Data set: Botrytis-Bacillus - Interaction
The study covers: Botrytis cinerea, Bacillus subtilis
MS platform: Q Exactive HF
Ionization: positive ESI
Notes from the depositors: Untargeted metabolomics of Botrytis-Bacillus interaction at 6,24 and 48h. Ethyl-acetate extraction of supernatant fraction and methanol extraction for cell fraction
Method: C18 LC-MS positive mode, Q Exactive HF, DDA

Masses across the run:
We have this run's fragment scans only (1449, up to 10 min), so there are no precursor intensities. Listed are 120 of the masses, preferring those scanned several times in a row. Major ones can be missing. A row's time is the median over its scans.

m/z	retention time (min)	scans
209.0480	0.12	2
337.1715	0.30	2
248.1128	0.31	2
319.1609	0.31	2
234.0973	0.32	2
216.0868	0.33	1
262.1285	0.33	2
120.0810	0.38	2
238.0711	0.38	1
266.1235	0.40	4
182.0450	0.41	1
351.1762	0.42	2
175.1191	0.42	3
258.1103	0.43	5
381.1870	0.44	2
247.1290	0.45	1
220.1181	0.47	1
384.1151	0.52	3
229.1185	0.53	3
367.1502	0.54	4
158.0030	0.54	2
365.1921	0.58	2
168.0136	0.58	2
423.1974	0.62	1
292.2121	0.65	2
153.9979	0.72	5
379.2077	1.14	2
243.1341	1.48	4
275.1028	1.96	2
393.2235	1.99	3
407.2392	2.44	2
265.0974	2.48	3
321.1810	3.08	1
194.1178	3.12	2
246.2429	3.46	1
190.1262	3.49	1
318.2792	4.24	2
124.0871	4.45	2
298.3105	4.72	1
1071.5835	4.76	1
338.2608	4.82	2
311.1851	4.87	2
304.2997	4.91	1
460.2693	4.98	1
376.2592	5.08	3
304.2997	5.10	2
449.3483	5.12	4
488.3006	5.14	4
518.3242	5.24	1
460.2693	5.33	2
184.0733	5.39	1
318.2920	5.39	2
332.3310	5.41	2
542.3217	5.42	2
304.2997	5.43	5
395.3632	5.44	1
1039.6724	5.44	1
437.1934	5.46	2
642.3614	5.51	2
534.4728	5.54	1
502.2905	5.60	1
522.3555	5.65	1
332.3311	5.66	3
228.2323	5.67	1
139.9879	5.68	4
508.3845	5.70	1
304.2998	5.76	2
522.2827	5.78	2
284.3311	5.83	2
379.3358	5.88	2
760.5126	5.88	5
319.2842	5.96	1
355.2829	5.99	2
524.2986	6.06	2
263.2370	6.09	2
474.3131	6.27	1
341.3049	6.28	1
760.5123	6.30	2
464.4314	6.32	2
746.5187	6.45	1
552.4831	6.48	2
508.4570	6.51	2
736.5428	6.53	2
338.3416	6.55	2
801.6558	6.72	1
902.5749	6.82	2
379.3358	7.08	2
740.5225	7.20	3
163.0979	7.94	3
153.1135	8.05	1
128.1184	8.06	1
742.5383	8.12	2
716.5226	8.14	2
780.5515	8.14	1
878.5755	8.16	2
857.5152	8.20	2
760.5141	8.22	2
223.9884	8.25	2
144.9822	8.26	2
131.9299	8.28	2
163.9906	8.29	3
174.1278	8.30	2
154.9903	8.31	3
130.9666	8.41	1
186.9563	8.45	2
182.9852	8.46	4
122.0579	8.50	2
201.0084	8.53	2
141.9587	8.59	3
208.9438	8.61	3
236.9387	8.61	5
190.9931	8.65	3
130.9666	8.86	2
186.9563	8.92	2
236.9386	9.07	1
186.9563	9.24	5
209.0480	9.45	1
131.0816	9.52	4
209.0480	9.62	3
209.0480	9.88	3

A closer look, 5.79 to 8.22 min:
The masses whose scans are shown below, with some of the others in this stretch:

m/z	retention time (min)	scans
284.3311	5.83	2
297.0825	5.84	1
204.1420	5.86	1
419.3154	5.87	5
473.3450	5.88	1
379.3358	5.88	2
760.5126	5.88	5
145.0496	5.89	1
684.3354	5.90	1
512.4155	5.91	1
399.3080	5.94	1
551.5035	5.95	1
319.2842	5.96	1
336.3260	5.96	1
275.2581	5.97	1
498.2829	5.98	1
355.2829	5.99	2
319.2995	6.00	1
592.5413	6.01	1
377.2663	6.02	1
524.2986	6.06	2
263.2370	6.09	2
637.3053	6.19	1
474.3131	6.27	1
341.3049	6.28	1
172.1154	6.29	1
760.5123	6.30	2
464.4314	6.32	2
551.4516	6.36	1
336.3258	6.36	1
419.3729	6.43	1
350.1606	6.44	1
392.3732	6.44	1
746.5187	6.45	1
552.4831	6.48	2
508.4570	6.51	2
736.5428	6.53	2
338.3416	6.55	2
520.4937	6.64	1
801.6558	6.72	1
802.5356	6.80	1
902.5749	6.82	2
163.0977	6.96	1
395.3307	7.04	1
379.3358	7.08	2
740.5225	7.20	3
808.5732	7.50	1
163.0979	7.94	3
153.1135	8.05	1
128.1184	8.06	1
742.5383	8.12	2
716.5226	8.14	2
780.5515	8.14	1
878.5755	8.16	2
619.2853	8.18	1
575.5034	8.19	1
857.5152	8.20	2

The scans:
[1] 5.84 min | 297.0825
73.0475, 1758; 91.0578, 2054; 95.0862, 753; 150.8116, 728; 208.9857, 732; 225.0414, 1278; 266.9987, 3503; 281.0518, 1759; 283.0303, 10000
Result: Reads as iron adduct ion (FeC10H25O4S+).

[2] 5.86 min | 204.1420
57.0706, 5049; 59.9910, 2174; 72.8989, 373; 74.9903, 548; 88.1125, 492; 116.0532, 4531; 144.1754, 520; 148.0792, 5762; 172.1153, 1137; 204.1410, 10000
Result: Tentatively O-methyl N,N-dibutylcarbamothioate, CCCCN(CCCC)C(=S)OC (C10H21NOS, [M+H]+). Class: Organonitrogen compounds.
Peak assignments:
  57.0706 C4H9+
  59.9910 CH2NS+
  74.9903 C2H3OS+
  88.1125 C5H14N+
  116.0532 C5H10NS+ (C5H12O lost)
  144.1754 C9H22N+ (COS lost)
  148.0792 C6H14NOS+ (C4H8 lost)
  172.1153 C9H18NS+ (CH4O lost)
  204.1410 C10H22NOS+ (precursor)
Ranked candidates for C10H21NOS [M+H]+:
  O-methyl N,N-dibutylcarbamothioate, CCCCN(CCCC)C(=S)OC: 0.70
  other: 0.30

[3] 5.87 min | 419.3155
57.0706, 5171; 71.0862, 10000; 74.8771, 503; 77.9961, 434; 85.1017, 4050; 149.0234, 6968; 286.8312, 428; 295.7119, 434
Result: C26H43O4+; most likely C26H42O4 as [M+H]+. No structure assigned.
Peak assignments:
  57.0706 C4H9+
  71.0862 C5H11+
  85.1017 C6H13+
  149.0234 C8H5O3+

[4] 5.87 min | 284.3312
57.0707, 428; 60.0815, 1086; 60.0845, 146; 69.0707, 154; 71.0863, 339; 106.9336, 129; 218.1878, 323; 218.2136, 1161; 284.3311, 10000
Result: Composition C19H42N+; not identified further. Class: Organonitrogen compounds.
Peak assignments:
  57.0707 C4H9+
  60.0815 C3H10N+
  69.0707 C5H9+
  71.0863 C5H11+
  284.3311 C19H42N+ (precursor)

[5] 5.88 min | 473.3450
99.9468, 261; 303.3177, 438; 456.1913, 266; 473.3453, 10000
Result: Composition C24H50NaO7+; not identified further. Another ion of the same compound would help confirm this.

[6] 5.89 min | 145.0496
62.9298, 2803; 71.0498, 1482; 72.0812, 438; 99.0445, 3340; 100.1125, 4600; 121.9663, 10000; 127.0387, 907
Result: Composition C6H9O4+; not identified further. Possibly formed in the source. Much of the strong signal is not assigned to this ion.

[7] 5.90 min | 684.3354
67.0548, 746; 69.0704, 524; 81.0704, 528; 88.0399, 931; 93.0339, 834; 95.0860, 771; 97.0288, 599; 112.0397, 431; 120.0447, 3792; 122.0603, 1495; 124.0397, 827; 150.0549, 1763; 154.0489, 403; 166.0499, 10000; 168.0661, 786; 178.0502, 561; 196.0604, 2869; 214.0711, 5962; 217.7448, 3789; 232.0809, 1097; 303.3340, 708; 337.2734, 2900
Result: Small ions: 168.0661 C8H10NO3+, 166.0499 C8H8NO3+, 124.0397 C6H6NO2+, 122.0603 C7H8NO+, 97.0288 C5H5O2+, 95.0860 C7H11+, 93.0339 C6H5O+, 88.0399 C3H6NO2+, 81.0704 C6H9+, 69.0704 C5H9+, 67.0548 C5H7+.

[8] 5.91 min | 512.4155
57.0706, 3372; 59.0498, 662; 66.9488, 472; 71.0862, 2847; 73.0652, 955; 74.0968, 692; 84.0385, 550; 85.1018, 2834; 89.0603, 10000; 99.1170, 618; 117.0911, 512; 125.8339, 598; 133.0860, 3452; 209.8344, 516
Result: [M+NH4]+ of C26H54O8; a weak lead is Dodecylheptaglycol, CCCCCCCCCCCCOCCOCCOCCOCCOCCOCCOCCO or something close to it. Class: Organooxygen compounds.
Peak assignments:
  57.0706 C4H9+
  59.0498 C3H7O+
  71.0862 C5H11+
  73.0652 C4H9O+
  85.1018 C6H13+
  89.0603 C4H9O2+
  99.1170 C7H15+
  117.0911 C6H13O2+
  133.0860 C6H13O3+

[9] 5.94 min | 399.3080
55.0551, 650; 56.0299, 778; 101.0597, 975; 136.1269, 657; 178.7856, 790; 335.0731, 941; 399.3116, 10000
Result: Composition C21H44NaO5+; not identified further. Another ion of the same compound would help confirm this.

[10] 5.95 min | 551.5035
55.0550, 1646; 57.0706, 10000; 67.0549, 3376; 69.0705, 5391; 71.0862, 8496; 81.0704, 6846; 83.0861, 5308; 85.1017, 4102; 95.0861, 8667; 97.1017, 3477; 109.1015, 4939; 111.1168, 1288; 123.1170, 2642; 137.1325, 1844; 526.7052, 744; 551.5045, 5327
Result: Tentative composition C35H67O4+.
Peak assignments:
  55.0550 C4H7+
  57.0706 C4H9+
  67.0549 C5H7+
  69.0705 C5H9+
  71.0862 C5H11+
  81.0704 C6H9+
  83.0861 C6H11+
  85.1017 C6H13+
  95.0861 C7H11+
  97.1017 C7H13+
  109.1015 C8H13+
  111.1168 C8H15+
  123.1170 C9H15+
  137.1325 C10H17+
  551.5045 C35H67O4+ (precursor)

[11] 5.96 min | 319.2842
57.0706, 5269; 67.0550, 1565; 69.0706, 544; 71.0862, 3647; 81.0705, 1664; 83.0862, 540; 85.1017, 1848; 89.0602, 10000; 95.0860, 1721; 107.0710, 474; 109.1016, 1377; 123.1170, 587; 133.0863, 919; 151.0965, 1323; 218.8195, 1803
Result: [M+H]+ of C18H38O4; probably Triethylene Glycol Monododecyl Ether, CCCCCCCCCCCCOCCOCCOCCO or a near isomer.
Peak assignments:
  57.0706 C4H9+
  67.0550 C5H7+
  69.0706 C5H9+
  71.0862 C5H11+
  81.0705 C6H9+
  83.0862 C6H11+
  85.1017 C6H13+
  95.0860 C7H11+
  107.0710 C4H11O3+
  109.1016 C8H13+
  123.1170 C9H15+
  151.0965 C6H15O4+

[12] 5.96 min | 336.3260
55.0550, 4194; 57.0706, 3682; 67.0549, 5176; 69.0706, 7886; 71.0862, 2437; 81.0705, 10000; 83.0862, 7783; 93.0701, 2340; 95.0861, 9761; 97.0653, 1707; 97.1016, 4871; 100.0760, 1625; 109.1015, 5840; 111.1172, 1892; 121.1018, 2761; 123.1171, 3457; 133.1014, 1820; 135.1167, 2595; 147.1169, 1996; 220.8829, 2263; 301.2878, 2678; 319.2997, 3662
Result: Tentatively the lipid FA 22:2 amide (C22H41NO, [M+H]+).
Peak assignments:
  55.0550 C4H7+
  57.0706 C4H9+
  67.0549 C5H7+
  69.0706 C5H9+
  71.0862 C5H11+
  81.0705 C6H9+
  83.0862 C6H11+
  93.0701 C7H9+
  95.0861 C7H11+
  97.0653 C6H9O+
  97.1016 C7H13+
  100.0760 C5H10NO+
  109.1015 C8H13+
  111.1172 C8H15+
  121.1018 C9H13+
  123.1171 C9H15+
  133.1014 C10H13+
  135.1167 C10H15+
  147.1169 C11H15+
  319.2997 C22H39O+ (NH3 lost)

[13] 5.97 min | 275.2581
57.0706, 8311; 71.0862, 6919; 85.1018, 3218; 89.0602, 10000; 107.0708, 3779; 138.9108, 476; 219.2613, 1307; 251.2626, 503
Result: [M+H]+ of C16H34O3; probably 2-(2-dodecoxyethoxy)ethanol, CCCCCCCCCCCCOCCOCCO or a near isomer.
Peak assignments:
  57.0706 C4H9+
  71.0862 C5H11+
  85.1018 C6H13+
  107.0708 C4H11O3+

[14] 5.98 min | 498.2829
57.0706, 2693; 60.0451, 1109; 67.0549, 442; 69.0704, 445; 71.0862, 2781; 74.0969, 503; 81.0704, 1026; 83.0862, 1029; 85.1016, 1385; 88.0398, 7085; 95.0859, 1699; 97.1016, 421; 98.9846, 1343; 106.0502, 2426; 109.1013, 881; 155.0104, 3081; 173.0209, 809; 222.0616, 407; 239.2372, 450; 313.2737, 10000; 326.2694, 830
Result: Composition C22H45NO9P+; not identified further.
Peak assignments:
  57.0706 C4H9+
  60.0451 C2H6NO+
  67.0549 C5H7+
  69.0704 C5H9+
  71.0862 C5H11+
  74.0969 C4H12N+
  81.0704 C6H9+
  83.0862 C6H11+
  85.1016 C6H13+
  88.0398 C3H6NO2+
  95.0859 C7H11+
  97.1016 C7H13+
  98.9846 H4O4P+
  106.0502 C3H8NO3+
  109.1013 C8H13+
  155.0104 C3H8O5P+
  173.0209 C3H10O6P+
  239.2372 C16H31O+
  326.2694 C19H36NO3+

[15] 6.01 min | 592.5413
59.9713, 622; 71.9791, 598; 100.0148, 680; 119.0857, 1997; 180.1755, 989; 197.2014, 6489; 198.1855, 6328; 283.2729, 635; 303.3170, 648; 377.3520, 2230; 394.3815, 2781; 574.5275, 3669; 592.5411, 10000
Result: Tentatively 1,14,27-triazacyclononatriacontane-2,15,28-trione, O=C1CCCCCCCCCCCNC(=O)CCCCCCCCCCCNC(=O)CCCCCCCCCCCN1 (C36H69N3O3, [M+H]+).
Peak assignments:
  119.0857 C9H11+
  180.1755 C12H22N+
  197.2014 C12H25N2+
  198.1855 C12H24NO+
  592.5411 C36H70N3O3+ (precursor)
Ranked candidates for C36H69N3O3 [M+H]+:
  1,14,27-triazacyclononatriacontane-2,15,28-trione, O=C1CCCCCCCCCCCNC(=O)CCCCCCCCCCCNC(=O)CCCCCCCCCCCN1: 0.52
  other: 0.48

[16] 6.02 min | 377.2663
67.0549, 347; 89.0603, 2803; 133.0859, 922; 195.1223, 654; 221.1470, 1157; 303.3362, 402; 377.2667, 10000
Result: Probably MG 18:2, C21H38O4, as [M+Na]+. Another ion of the same compound would help confirm this.
Peak assignments:
  67.0549 C5H7+
  377.2667 C21H38NaO4+ (precursor)

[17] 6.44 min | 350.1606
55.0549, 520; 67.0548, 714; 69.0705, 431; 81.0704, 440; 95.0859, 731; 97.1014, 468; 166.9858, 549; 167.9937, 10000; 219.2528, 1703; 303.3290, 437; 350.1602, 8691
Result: Small ions: 95.0859 C7H11+, 67.0548 C5H7+. Ranked ion formulas (unconfirmed): C18H24NO6+ 0.41; C10H30N3O6P2+ 0.20.

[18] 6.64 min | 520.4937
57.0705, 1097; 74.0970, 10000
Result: Small ions: 74.0970 C4H12N+, 57.0705 C4H9+.

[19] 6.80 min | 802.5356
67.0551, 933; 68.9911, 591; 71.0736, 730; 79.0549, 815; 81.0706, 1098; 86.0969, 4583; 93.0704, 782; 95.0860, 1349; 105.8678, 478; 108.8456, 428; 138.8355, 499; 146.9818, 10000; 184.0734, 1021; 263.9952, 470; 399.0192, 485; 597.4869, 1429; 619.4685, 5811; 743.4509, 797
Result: Probably PC 36:5, C44H78NO8P, as [M+Na]+.
Peak assignments:
  67.0551 C5H7+
  79.0549 C6H7+
  81.0706 C6H9+
  86.0969 C5H12N+
  93.0704 C7H9+
  95.0860 C7H11+
  146.9818 C2H5NaO4P+
  619.4685 C32H69NaO7P+

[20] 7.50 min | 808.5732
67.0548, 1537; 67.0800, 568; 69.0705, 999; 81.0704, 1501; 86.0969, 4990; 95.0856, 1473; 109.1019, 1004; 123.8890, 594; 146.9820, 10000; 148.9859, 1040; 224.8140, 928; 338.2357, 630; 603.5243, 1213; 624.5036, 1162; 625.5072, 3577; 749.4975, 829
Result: Small ions: 109.1019 C8H13+, 95.0856 C7H11+, 86.0969 C5H12N+, 81.0704 C6H9+, 69.0705 C5H9+, 67.0548 C5H7+.

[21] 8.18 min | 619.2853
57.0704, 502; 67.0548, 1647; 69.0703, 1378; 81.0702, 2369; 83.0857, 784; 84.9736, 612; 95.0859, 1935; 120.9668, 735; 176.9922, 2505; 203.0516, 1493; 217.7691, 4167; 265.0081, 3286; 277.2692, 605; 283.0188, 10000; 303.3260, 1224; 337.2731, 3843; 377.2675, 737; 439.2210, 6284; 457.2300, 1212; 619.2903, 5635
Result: Composition C27H49NaO12P+; not identified further.

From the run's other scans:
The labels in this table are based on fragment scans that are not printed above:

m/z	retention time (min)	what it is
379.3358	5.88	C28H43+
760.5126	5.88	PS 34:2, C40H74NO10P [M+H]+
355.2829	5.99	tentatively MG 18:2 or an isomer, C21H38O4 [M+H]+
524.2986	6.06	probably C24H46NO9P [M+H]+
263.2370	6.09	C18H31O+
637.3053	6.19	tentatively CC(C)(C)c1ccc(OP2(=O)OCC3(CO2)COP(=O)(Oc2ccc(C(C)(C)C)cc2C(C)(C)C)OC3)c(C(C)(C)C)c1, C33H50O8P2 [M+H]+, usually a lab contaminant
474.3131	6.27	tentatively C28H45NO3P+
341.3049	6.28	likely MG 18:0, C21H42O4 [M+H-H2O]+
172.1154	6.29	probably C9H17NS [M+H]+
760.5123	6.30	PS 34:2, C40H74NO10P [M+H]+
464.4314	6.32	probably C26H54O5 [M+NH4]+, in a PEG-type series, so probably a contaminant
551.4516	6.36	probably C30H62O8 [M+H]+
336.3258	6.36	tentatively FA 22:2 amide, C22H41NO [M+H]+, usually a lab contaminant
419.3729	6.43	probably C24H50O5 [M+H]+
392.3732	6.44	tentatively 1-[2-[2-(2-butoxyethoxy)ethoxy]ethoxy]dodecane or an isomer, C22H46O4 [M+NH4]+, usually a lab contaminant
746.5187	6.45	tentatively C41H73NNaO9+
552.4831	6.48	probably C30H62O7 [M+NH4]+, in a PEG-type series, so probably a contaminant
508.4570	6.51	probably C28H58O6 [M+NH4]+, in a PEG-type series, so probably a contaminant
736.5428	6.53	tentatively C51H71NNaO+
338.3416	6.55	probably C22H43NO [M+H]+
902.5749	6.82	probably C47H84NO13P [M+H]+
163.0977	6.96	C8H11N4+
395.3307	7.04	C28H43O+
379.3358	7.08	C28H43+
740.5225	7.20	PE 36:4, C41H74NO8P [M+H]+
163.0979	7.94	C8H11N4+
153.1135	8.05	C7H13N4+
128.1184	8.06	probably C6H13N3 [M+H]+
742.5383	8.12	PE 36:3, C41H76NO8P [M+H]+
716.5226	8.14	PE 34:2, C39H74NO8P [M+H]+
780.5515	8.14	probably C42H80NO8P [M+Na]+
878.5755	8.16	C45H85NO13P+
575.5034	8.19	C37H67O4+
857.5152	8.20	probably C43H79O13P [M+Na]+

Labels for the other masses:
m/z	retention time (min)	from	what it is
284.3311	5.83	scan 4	C19H42N+
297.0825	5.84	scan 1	probably an iron adduct ion
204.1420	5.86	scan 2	tentatively O-methyl N,N-dibutylcarbamothioate, C10H21NOS [M+H]+, usually a lab contaminant
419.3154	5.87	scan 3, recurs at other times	probably C26H42O4 [M+H]+ (perhaps background, or a peak's tail)
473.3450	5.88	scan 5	probably C24H50NaO7+
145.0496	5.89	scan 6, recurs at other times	probably C6H9O4+ (the spectrum may be mixed) (perhaps background, or a peak's tail)
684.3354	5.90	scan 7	not assigned
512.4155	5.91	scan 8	tentatively Dodecylheptaglycol or an isomer, C26H54O8 [M+NH4]+, usually a lab contaminant
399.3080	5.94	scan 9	probably C21H44NaO5+
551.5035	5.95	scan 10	tentatively C35H67O4+
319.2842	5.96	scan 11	likely Triethylene Glycol Monododecyl Ether or an isomer, C18H38O4 [M+H]+, usually a lab contaminant
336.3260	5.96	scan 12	tentatively FA 22:2 amide, C22H41NO [M+H]+, usually a lab contaminant
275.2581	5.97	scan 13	likely 2-(2-dodecoxyethoxy)ethanol or an isomer, C16H34O3 [M+H]+, usually a lab contaminant
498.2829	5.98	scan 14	C22H45NO9P+
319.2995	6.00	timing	probably [M+H-NH3]+ of the molecule that gives 336.3260 (tentatively FA 22:2 amide), usually a lab contaminant
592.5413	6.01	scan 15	tentatively 1,14,27-triazacyclononatriacontane-2,15,28-trione, C36H69N3O3 [M+H]+, usually a lab contaminant
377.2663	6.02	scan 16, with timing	probably [M+Na]+ of the molecule that gives 355.2829 (tentatively MG 18:2 or an isomer)
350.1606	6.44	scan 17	not assigned
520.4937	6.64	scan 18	not assigned
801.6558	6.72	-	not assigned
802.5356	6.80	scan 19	likely PC 36:5, C44H78NO8P [M+Na]+
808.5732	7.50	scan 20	not assigned
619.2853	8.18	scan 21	probably C27H49NaO12P+

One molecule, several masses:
- At 5.96 min, 2 masses probably come from one molecule, tentatively FA 22:2 amide (C22H41NO), usually a lab contaminant: 336.3260 [M+H]+ and 319.2995 [M+H-NH3]+.
- At 5.99 min, 2 masses probably come from one molecule, tentatively MG 18:2 or an isomer (C21H38O4): 355.2829 [M+H]+ and 377.2663 [M+Na]+.